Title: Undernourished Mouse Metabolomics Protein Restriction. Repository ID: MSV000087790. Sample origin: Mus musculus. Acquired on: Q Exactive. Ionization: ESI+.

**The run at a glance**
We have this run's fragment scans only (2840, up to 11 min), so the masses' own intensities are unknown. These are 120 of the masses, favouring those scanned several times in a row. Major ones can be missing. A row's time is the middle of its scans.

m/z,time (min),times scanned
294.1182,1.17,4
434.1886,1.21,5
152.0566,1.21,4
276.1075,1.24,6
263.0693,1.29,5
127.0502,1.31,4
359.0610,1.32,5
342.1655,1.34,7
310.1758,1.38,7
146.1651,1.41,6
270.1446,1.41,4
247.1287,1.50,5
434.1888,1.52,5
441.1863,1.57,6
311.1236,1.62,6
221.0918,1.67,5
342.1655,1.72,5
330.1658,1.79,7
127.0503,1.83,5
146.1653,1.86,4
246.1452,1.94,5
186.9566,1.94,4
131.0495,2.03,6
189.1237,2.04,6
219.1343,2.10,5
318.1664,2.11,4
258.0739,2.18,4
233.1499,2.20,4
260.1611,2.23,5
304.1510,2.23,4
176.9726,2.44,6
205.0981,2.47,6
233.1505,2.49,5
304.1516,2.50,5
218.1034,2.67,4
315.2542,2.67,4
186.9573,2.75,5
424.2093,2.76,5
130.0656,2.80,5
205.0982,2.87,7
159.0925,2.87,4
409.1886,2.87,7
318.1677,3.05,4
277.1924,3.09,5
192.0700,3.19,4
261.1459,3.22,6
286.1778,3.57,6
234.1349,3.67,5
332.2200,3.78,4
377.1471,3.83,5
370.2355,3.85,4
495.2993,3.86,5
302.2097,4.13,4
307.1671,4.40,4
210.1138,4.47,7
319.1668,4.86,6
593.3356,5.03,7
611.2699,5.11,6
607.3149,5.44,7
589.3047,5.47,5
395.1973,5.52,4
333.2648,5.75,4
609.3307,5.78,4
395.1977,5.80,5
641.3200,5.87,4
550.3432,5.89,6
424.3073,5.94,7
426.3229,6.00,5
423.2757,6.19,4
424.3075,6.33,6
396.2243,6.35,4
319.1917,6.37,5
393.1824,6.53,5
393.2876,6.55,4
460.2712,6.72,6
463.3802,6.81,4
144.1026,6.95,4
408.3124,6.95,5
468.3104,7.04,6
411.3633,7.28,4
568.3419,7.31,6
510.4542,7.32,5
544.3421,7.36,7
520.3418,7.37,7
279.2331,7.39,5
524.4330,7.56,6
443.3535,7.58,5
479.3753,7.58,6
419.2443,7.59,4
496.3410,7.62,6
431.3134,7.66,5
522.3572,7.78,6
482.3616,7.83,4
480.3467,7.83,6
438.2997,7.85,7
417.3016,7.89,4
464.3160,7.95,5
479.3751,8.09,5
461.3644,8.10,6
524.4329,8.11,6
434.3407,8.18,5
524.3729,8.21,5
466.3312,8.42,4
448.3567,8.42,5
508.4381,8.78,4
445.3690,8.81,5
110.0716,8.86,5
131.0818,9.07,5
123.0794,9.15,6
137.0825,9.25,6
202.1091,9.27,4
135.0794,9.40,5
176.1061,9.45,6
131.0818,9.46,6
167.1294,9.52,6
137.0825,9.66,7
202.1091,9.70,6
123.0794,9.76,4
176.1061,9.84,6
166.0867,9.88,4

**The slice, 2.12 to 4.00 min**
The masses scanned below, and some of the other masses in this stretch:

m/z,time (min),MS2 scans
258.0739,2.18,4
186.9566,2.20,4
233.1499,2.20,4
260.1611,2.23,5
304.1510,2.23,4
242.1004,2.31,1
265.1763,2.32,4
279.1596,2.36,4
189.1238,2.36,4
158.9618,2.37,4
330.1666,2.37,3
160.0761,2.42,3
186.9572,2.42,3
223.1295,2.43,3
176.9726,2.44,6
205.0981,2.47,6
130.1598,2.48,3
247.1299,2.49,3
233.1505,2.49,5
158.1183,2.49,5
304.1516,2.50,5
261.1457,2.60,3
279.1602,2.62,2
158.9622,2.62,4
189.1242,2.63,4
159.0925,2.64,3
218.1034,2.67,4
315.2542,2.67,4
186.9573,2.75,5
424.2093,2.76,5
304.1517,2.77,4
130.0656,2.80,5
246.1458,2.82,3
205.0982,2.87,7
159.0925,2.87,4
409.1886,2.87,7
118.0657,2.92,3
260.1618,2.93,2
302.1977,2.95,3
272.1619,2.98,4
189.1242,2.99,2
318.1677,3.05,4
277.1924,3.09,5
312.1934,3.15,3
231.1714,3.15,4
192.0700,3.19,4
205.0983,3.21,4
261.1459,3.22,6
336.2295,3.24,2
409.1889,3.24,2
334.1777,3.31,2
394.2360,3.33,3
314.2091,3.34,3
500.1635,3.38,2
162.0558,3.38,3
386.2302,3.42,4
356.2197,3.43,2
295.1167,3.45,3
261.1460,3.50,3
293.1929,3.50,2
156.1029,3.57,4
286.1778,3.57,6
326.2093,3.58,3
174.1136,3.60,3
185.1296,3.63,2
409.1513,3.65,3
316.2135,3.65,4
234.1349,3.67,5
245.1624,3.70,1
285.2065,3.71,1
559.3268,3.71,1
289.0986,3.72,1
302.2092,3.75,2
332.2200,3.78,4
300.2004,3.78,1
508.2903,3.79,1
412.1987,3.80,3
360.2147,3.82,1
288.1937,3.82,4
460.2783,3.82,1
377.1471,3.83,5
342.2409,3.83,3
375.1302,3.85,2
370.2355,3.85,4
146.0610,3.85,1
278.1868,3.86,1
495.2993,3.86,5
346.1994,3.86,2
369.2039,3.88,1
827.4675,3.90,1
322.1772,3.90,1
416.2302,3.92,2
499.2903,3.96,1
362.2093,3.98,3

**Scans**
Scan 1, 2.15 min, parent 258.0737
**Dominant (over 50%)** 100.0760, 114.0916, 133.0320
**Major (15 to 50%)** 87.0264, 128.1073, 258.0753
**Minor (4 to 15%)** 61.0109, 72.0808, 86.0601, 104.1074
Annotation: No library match. No confident formula. By mass alone: 104.1074 C5H14NO+, 86.0601 C4H8NO+, 72.0808 C4H10N+.

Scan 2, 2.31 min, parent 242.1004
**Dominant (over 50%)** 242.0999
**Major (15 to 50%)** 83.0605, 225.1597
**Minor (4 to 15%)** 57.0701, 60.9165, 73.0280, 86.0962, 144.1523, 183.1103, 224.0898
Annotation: Composition C9H17NNaO5+; not identified further. This ion alone may not settle the call.

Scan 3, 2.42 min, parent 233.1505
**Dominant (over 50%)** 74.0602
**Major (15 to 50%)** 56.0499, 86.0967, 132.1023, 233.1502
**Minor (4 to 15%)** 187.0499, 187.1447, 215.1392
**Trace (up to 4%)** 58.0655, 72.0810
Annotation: Peaks explained: 86.0967 C5H12N+, 74.0602 C3H8NO+. Ion C10H21N2O4+, likely [M+H]+ of C10H20N2O4; structure open. Likely class: Carboxylic acids and derivatives.

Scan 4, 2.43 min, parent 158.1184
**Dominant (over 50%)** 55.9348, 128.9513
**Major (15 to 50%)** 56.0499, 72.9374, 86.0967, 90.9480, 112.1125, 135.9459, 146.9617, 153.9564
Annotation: Composition C8H16NO2+; not identified further. This scan alone may not settle the call. Some main peaks are unassigned, so the spectrum may be mixed.

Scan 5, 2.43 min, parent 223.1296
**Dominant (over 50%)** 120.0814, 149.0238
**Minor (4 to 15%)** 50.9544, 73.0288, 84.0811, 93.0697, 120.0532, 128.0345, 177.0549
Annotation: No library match. No confident formula. By mass alone: 84.0811 C5H10N+, 73.0288 C3H5O2+.

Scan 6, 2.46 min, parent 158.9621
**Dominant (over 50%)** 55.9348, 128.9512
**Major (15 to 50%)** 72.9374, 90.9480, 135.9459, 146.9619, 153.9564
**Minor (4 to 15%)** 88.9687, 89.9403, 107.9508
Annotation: Reads as salt cluster ion.

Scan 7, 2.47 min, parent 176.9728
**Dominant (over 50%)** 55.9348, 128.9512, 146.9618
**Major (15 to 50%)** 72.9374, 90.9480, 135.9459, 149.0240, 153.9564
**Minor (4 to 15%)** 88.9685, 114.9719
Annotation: Reads as inorganic or metal-containing ion.

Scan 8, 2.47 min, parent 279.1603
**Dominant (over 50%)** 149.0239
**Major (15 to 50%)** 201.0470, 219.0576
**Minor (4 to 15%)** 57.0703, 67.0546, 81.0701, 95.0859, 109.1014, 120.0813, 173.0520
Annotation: Peaks explained: 149.0239 C8H5O3+, 67.0546 C5H7+. Likely Dibutyl phthalate, CCCCOC(=O)c1ccccc1C(=O)OCCCC or a close isomer (C16H22O4, [M+H]+). Likely class: Benzene and substituted derivatives.

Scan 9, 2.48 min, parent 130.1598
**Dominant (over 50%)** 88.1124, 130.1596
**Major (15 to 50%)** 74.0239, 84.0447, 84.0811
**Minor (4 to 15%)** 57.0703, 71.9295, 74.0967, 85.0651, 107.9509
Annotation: Fragments: 88.1124 C5H14N+, 74.0967 C4H12N+, 57.0703 C4H9+. Ion formula probably C8H20N+.

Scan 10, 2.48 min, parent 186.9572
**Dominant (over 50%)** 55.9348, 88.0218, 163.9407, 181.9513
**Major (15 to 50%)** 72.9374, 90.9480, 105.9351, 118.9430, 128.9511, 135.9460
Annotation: Reads as inorganic or metal-containing ion.

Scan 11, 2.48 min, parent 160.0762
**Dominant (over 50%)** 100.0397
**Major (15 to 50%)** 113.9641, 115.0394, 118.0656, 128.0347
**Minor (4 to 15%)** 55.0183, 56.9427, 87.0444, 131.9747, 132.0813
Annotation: Assigned ions: 132.0813 C9H10N+, 118.0656 C8H8N+, 55.0183 C3H3O+. Composition C10H10NO+; not identified further. Some main peaks are unassigned, so the spectrum may be mixed.

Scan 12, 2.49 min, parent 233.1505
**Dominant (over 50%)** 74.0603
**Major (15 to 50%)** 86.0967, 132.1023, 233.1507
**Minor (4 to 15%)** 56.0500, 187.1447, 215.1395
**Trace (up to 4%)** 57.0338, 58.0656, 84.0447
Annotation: Assigned product ions: 86.0967 C5H12N+, 74.0603 C3H8NO+. Ion C10H21N2O4+, likely [M+H]+ of C10H20N2O4; structure open. Likely class: Carboxylic acids and derivatives.

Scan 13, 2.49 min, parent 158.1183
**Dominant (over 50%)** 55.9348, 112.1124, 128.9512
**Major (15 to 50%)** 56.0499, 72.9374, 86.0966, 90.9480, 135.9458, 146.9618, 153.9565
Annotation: Composition C8H16NO2+; not identified further. This scan alone may not settle the call. Some main peaks are unassigned, so the spectrum may be mixed.

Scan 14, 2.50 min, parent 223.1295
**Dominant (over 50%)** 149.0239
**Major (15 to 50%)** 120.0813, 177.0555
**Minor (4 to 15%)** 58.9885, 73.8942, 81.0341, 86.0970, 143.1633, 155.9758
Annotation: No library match. No confident formula. By mass alone: 86.0970 C5H12N+.

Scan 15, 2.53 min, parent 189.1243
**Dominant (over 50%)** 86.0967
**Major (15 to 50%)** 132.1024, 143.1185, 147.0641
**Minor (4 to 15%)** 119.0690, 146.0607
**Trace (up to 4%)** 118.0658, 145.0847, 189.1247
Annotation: Fragment formulas: 143.1185 C7H15N2O+, 132.1024 C6H14NO2+, 86.0967 C5H12N+. [M+H]+ of C8H16N2O3; a weak lead is Gly-Ile, CCC(C)C(NC(=O)CN)C(=O)O or something close to it. Likely class: Carboxylic acids and derivatives.

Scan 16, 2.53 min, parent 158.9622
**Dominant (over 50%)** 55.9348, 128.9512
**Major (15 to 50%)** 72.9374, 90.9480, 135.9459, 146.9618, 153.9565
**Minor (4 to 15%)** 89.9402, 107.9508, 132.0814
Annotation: Reads as salt cluster ion.

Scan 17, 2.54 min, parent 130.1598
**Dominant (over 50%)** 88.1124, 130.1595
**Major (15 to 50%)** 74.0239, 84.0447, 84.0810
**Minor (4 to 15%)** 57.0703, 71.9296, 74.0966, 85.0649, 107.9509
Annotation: Assigned ions: 88.1124 C5H14N+, 74.0966 C4H12N+, 57.0703 C4H9+. Ion formula probably C8H20N+.

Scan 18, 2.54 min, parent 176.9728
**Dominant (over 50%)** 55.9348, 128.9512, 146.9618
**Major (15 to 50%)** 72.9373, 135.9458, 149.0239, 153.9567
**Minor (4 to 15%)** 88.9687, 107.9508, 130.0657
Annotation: Reads as inorganic or metal-containing ion.

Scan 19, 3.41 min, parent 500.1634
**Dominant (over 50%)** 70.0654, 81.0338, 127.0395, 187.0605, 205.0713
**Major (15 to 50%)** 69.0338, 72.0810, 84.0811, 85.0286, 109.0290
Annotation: Fragment formulas: 205.0713 C8H13O6+, 187.0605 C8H11O5+, 127.0395 C6H7O3+, 109.0290 C6H5O2+, 81.0338 C5H5O+, 69.0338 C4H5O+. Ion formula probably C18H30NO15+.

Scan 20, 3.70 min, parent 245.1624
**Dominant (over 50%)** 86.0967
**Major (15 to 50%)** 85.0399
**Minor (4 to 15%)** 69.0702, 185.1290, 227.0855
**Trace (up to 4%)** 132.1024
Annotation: Ion formula probably C10H21N4O3+. The call may need more than this one scan.

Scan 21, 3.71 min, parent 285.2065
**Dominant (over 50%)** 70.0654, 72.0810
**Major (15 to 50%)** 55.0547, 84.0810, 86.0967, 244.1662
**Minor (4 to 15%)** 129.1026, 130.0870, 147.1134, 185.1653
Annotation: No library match. No confident formula. By mass alone: 86.0967 C5H12N+, 84.0810 C5H10N+, 72.0810 C4H10N+, 70.0654 C4H8N+, 55.0547 C4H7+. Commonly read as 86.0967 (leucine or isoleucine immonium), 84.0810 (lysine or pipecolate immonium), 70.0654 (proline immonium), though other structures fit.

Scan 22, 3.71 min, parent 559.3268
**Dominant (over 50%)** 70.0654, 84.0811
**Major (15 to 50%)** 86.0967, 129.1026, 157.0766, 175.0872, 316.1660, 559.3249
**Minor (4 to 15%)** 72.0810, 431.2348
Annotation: Fragment formulas: 129.1026 C6H13N2O+, 84.0811 C5H10N+, 70.0654 C4H8N+. Ion formula probably C28H43N6O6+.

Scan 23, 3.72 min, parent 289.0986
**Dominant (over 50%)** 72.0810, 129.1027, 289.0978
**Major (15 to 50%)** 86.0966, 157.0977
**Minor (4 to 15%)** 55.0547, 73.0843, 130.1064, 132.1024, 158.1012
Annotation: Ion formula probably C18H13N2O2+.

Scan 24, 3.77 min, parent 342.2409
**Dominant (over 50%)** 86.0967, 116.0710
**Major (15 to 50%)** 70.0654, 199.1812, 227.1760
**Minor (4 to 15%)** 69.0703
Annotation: Assigned ions: 227.1760 C12H23N2O2+, 199.1812 C11H23N2O+, 116.0710 C5H10NO2+, 86.0967 C5H12N+, 70.0654 C4H8N+, 69.0703 C5H9+. [M+H]+ of C17H31N3O4; a weak lead is Ile-Ile-Pro, CCC(C)C(N)C(=O)NC(C(=O)N1CCCC1C(=O)O)C(C)CC or something close to it. Likely class: Carboxylic acids and derivatives.
Candidates for C17H31N3O4 [M+H]+, with the chance of each: Ile-Ile-Pro, CCC(C)C(N)C(=O)NC(C(=O)N1CCCC1C(=O)O)C(C)CC: 25%; Ile-Leu-Pro, CCC(C)C(N)C(=O)NC(CC(C)C)C(=O)N1CCCC1C(=O)O: 8%; Leu-Ile-Pro, CCC(C)C(NC(=O)C(N)CC(C)C)C(=O)N1CCCC1C(=O)O: 5%; Leu-Leu-Pro, CC(C)CC(N)C(=O)NC(CC(C)C)C(=O)N1CCCC1C(=O)O: 5%; other: 57%

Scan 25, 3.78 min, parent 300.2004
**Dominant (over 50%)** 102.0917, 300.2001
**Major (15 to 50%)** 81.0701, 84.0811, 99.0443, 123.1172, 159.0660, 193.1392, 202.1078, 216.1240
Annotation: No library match. No confident formula. By mass alone: 123.1172 C9H15+, 102.0917 C5H12NO+, 84.0811 C5H10N+, 81.0701 C6H9+. Commonly read as 84.0811 (lysine or pipecolate immonium), though other structures fit.

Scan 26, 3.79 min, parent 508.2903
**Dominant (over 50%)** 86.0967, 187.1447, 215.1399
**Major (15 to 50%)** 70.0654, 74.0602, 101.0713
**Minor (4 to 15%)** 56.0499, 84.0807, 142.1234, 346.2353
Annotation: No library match. No confident formula. Neutral losses: C6H10O5 to 346.2353. By mass alone: 101.0713 C4H9N2O+, 86.0967 C5H12N+, 84.0807 C5H10N+, 74.0602 C3H8NO+, 70.0654 C4H8N+. Commonly read as 86.0967 (leucine or isoleucine immonium), 70.0654 (proline immonium), though other structures fit.

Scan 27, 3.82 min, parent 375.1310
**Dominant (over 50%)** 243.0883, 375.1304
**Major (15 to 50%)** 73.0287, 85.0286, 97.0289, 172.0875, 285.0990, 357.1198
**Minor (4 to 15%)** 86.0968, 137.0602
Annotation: Peaks explained: 357.1198 C17H17N4O5+, 172.0875 C10H10N3+, 97.0289 C5H5O2+, 73.0287 C3H5O2+. Ion C17H19N4O6+, likely [M+H]+ of C17H18N4O6; structure open. Likely class: Pteridines and derivatives.

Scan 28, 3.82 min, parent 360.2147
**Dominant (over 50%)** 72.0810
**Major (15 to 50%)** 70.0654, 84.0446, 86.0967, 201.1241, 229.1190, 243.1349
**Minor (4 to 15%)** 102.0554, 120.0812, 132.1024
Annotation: Peaks explained: 229.1190 C10H17N2O4+, 86.0967 C5H12N+, 72.0810 C4H10N+. Ion C16H30N3O6+, likely [M+H]+ of C16H29N3O6; structure open.
Candidates for C16H29N3O6 [M+H]+, with the chance of each: Val-Glu-Ile, CCC(C)C(NC(=O)C(CCC(=O)O)NC(=O)C(N)C(C)C)C(=O)O: 7%; Glu-Val-Ile, CCC(C)C(NC(=O)C(NC(=O)C(N)CCC(=O)O)C(C)C)C(=O)O: 3%; other: 90%

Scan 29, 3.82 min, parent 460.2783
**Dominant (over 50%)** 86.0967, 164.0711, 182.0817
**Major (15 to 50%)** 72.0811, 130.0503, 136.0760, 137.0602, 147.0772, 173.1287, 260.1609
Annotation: Ion C20H38N5O7+, likely [M+H]+ of C20H37N5O7; structure open. This scan alone may not settle the call.

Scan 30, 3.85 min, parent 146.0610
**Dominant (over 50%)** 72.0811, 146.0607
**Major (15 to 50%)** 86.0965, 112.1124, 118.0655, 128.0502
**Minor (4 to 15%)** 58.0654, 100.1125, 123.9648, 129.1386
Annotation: Fragments: 128.0502 C9H6N+, 118.0655 C8H8N+. Ion formula probably C9H8NO+.

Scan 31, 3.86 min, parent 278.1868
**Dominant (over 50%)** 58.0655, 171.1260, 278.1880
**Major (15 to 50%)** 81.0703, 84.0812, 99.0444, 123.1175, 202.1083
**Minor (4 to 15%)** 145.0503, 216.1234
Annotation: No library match. Ranked ion formulas (unconfirmed): C15H24N3O2+, score 0.16. By mass alone: 123.1175 C9H15+, 99.0444 C5H7O2+, 84.0812 C5H10N+, 81.0703 C6H9+, 58.0655 C3H8N+. Commonly read as 84.0812 (lysine or pipecolate immonium), though other structures fit.

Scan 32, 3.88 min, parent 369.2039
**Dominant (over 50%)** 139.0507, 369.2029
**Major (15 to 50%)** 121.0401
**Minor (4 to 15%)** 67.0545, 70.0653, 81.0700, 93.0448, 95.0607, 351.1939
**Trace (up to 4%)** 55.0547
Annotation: Ion formula probably C21H30NaO4+. This ion alone may not settle the call.

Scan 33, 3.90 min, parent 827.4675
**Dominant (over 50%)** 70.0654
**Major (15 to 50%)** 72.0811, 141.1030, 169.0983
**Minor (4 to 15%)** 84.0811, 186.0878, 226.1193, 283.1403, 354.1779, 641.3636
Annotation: Ion formula probably C36H63N10O12+.

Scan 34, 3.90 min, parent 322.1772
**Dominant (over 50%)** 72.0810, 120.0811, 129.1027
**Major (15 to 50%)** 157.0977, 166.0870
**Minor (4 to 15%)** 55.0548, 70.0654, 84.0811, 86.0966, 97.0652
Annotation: Assigned ions: 166.0870 C9H12NO2+, 157.0977 C7H13N2O2+, 129.1027 C6H13N2O+, 120.0811 C8H10N+, 72.0810 C4H10N+, 70.0654 C4H8N+. [M+H]+ of C16H23N3O4; a weak lead is Val-Gly-Phe, CC(C)C(N)C(=O)NCC(=O)NC(Cc1ccccc1)C(=O)O or something close to it. Likely class: Polypeptides.

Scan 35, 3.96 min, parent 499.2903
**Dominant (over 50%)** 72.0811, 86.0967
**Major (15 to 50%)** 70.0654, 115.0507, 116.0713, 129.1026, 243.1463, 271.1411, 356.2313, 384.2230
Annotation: Fragment formulas: 356.2313 C16H30N5O4+, 271.1411 C11H19N4O4+, 243.1463 C10H19N4O3+, 86.0967 C5H12N+, 72.0811 C4H10N+, 70.0654 C4H8N+. Ion formula probably C22H39N6O7+.

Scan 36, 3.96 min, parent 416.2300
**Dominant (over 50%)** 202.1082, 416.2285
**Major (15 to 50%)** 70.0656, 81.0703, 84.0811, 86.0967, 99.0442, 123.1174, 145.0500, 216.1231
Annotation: Ion C20H34NO8+, likely [M+H]+ of C20H33NO8; structure open. This scan alone may not settle the call.

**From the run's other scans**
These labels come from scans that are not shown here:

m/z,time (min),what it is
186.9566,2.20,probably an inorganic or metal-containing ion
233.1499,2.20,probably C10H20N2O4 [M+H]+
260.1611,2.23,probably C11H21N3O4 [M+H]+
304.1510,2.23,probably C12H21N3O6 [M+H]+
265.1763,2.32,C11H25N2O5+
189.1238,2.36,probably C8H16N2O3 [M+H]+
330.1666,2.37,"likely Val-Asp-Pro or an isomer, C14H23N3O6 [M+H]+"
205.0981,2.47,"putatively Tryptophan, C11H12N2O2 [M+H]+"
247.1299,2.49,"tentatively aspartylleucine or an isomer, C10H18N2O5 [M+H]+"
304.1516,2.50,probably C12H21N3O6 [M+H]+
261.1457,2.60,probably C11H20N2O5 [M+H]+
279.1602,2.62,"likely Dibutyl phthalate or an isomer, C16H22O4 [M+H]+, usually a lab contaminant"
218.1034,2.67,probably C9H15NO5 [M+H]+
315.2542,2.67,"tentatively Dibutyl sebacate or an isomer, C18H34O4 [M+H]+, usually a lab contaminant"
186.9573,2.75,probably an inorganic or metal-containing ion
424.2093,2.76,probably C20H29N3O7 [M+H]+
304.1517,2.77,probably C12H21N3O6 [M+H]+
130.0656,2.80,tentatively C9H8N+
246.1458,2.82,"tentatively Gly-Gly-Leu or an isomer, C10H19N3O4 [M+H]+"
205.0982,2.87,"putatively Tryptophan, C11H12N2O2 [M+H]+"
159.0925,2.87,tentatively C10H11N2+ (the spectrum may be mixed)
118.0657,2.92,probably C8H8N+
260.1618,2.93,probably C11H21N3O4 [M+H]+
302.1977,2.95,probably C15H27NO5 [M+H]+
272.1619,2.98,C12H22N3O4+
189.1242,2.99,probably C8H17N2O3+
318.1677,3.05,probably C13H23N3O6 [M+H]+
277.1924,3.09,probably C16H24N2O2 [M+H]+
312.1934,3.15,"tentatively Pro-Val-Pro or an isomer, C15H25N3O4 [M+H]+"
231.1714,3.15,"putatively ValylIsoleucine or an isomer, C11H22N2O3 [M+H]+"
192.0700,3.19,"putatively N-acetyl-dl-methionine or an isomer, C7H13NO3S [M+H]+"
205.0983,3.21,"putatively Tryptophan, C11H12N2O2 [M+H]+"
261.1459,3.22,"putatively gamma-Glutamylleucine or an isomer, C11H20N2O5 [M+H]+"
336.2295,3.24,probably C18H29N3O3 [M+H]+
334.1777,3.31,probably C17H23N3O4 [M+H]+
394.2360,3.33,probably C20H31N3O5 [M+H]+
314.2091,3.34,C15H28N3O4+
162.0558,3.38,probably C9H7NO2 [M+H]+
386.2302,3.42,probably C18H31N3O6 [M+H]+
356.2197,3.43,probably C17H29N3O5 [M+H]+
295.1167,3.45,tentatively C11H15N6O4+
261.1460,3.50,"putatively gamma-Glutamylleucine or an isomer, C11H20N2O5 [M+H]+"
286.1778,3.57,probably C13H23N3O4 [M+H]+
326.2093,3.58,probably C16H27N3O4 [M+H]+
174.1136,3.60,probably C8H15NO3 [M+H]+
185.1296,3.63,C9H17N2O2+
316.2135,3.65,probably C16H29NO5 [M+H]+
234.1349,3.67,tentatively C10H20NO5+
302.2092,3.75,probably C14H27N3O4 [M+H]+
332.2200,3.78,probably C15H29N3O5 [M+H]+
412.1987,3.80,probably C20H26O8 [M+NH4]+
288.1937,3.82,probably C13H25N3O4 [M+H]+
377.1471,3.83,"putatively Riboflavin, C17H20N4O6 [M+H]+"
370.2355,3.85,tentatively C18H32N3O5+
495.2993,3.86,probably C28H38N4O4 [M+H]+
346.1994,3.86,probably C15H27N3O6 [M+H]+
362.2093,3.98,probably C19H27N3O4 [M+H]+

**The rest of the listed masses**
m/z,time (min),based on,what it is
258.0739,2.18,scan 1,no label
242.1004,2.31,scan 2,probably C9H17NNaO5+
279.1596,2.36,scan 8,"likely Dibutyl phthalate or an isomer, C16H22O4 [M+H]+, usually a lab contaminant"
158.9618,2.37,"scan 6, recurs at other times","probably a salt cluster ion (perhaps background, or a peak's tail)"
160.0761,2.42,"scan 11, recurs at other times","probably C10H10NO+ (the spectrum may be mixed) (perhaps background, or a peak's tail)"
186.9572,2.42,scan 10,probably an inorganic or metal-containing ion
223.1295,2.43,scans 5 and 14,no label
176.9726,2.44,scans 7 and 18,probably an inorganic or metal-containing ion
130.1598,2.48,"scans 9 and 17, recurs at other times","tentatively C8H20N+ (perhaps background, or a peak's tail)"
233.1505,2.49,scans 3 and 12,probably C10H20N2O4 [M+H]+
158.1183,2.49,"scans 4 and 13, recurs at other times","probably C8H16NO2+ (the spectrum may be mixed) (perhaps background, or a peak's tail)"
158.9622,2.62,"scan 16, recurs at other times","probably a salt cluster ion (perhaps background, or a peak's tail)"
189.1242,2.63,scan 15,"tentatively Gly-Ile or an isomer, C8H16N2O3 [M+H]+"
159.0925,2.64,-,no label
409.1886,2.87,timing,probably [2M+H]+ of the molecule that gives 205.0982 (putatively Tryptophan)
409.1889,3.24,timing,probably [2M+H]+ of the molecule that gives 205.0983 (putatively Tryptophan)
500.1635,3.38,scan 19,tentatively C18H30NO15+
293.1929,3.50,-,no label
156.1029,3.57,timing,probably [M+H-H2O]+ of the molecule that gives 174.1136 (C8H15NO3)
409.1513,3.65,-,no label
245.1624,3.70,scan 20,tentatively C10H21N4O3+
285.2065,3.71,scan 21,no label
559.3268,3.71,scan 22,tentatively C28H43N6O6+
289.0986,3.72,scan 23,tentatively C18H13N2O2+
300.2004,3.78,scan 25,no label
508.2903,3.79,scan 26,no label
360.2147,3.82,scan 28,probably C16H29N3O6 [M+H]+
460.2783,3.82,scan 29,probably C20H37N5O7 [M+H]+
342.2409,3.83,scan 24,"tentatively Ile-Ile-Pro or an isomer, C17H31N3O4 [M+H]+"
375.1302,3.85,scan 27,probably C17H18N4O6 [M+H]+
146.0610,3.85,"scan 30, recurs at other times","tentatively C9H8NO+ (perhaps background, or a peak's tail)"
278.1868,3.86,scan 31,no label
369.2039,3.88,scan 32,tentatively C21H30NaO4+
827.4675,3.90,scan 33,tentatively C36H63N10O12+
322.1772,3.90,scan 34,"tentatively Val-Gly-Phe or an isomer, C16H23N3O4 [M+H]+"
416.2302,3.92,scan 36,probably C20H33NO8 [M+H]+
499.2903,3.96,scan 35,tentatively C22H39N6O7+

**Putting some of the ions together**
- At 2.87 min, 2 masses probably come from one molecule, putatively Tryptophan (C11H12N2O2): 205.0982 [M+H]+ and 409.1886 [2M+H]+.
- At 3.21 min, 2 masses probably come from one molecule, putatively Tryptophan (C11H12N2O2): 205.0983 [M+H]+ and 409.1889 [2M+H]+.
- At 3.60 min, 2 masses probably come from one molecule, C8H15NO3: 174.1136 [M+H]+ and 156.1029 [M+H-H2O]+.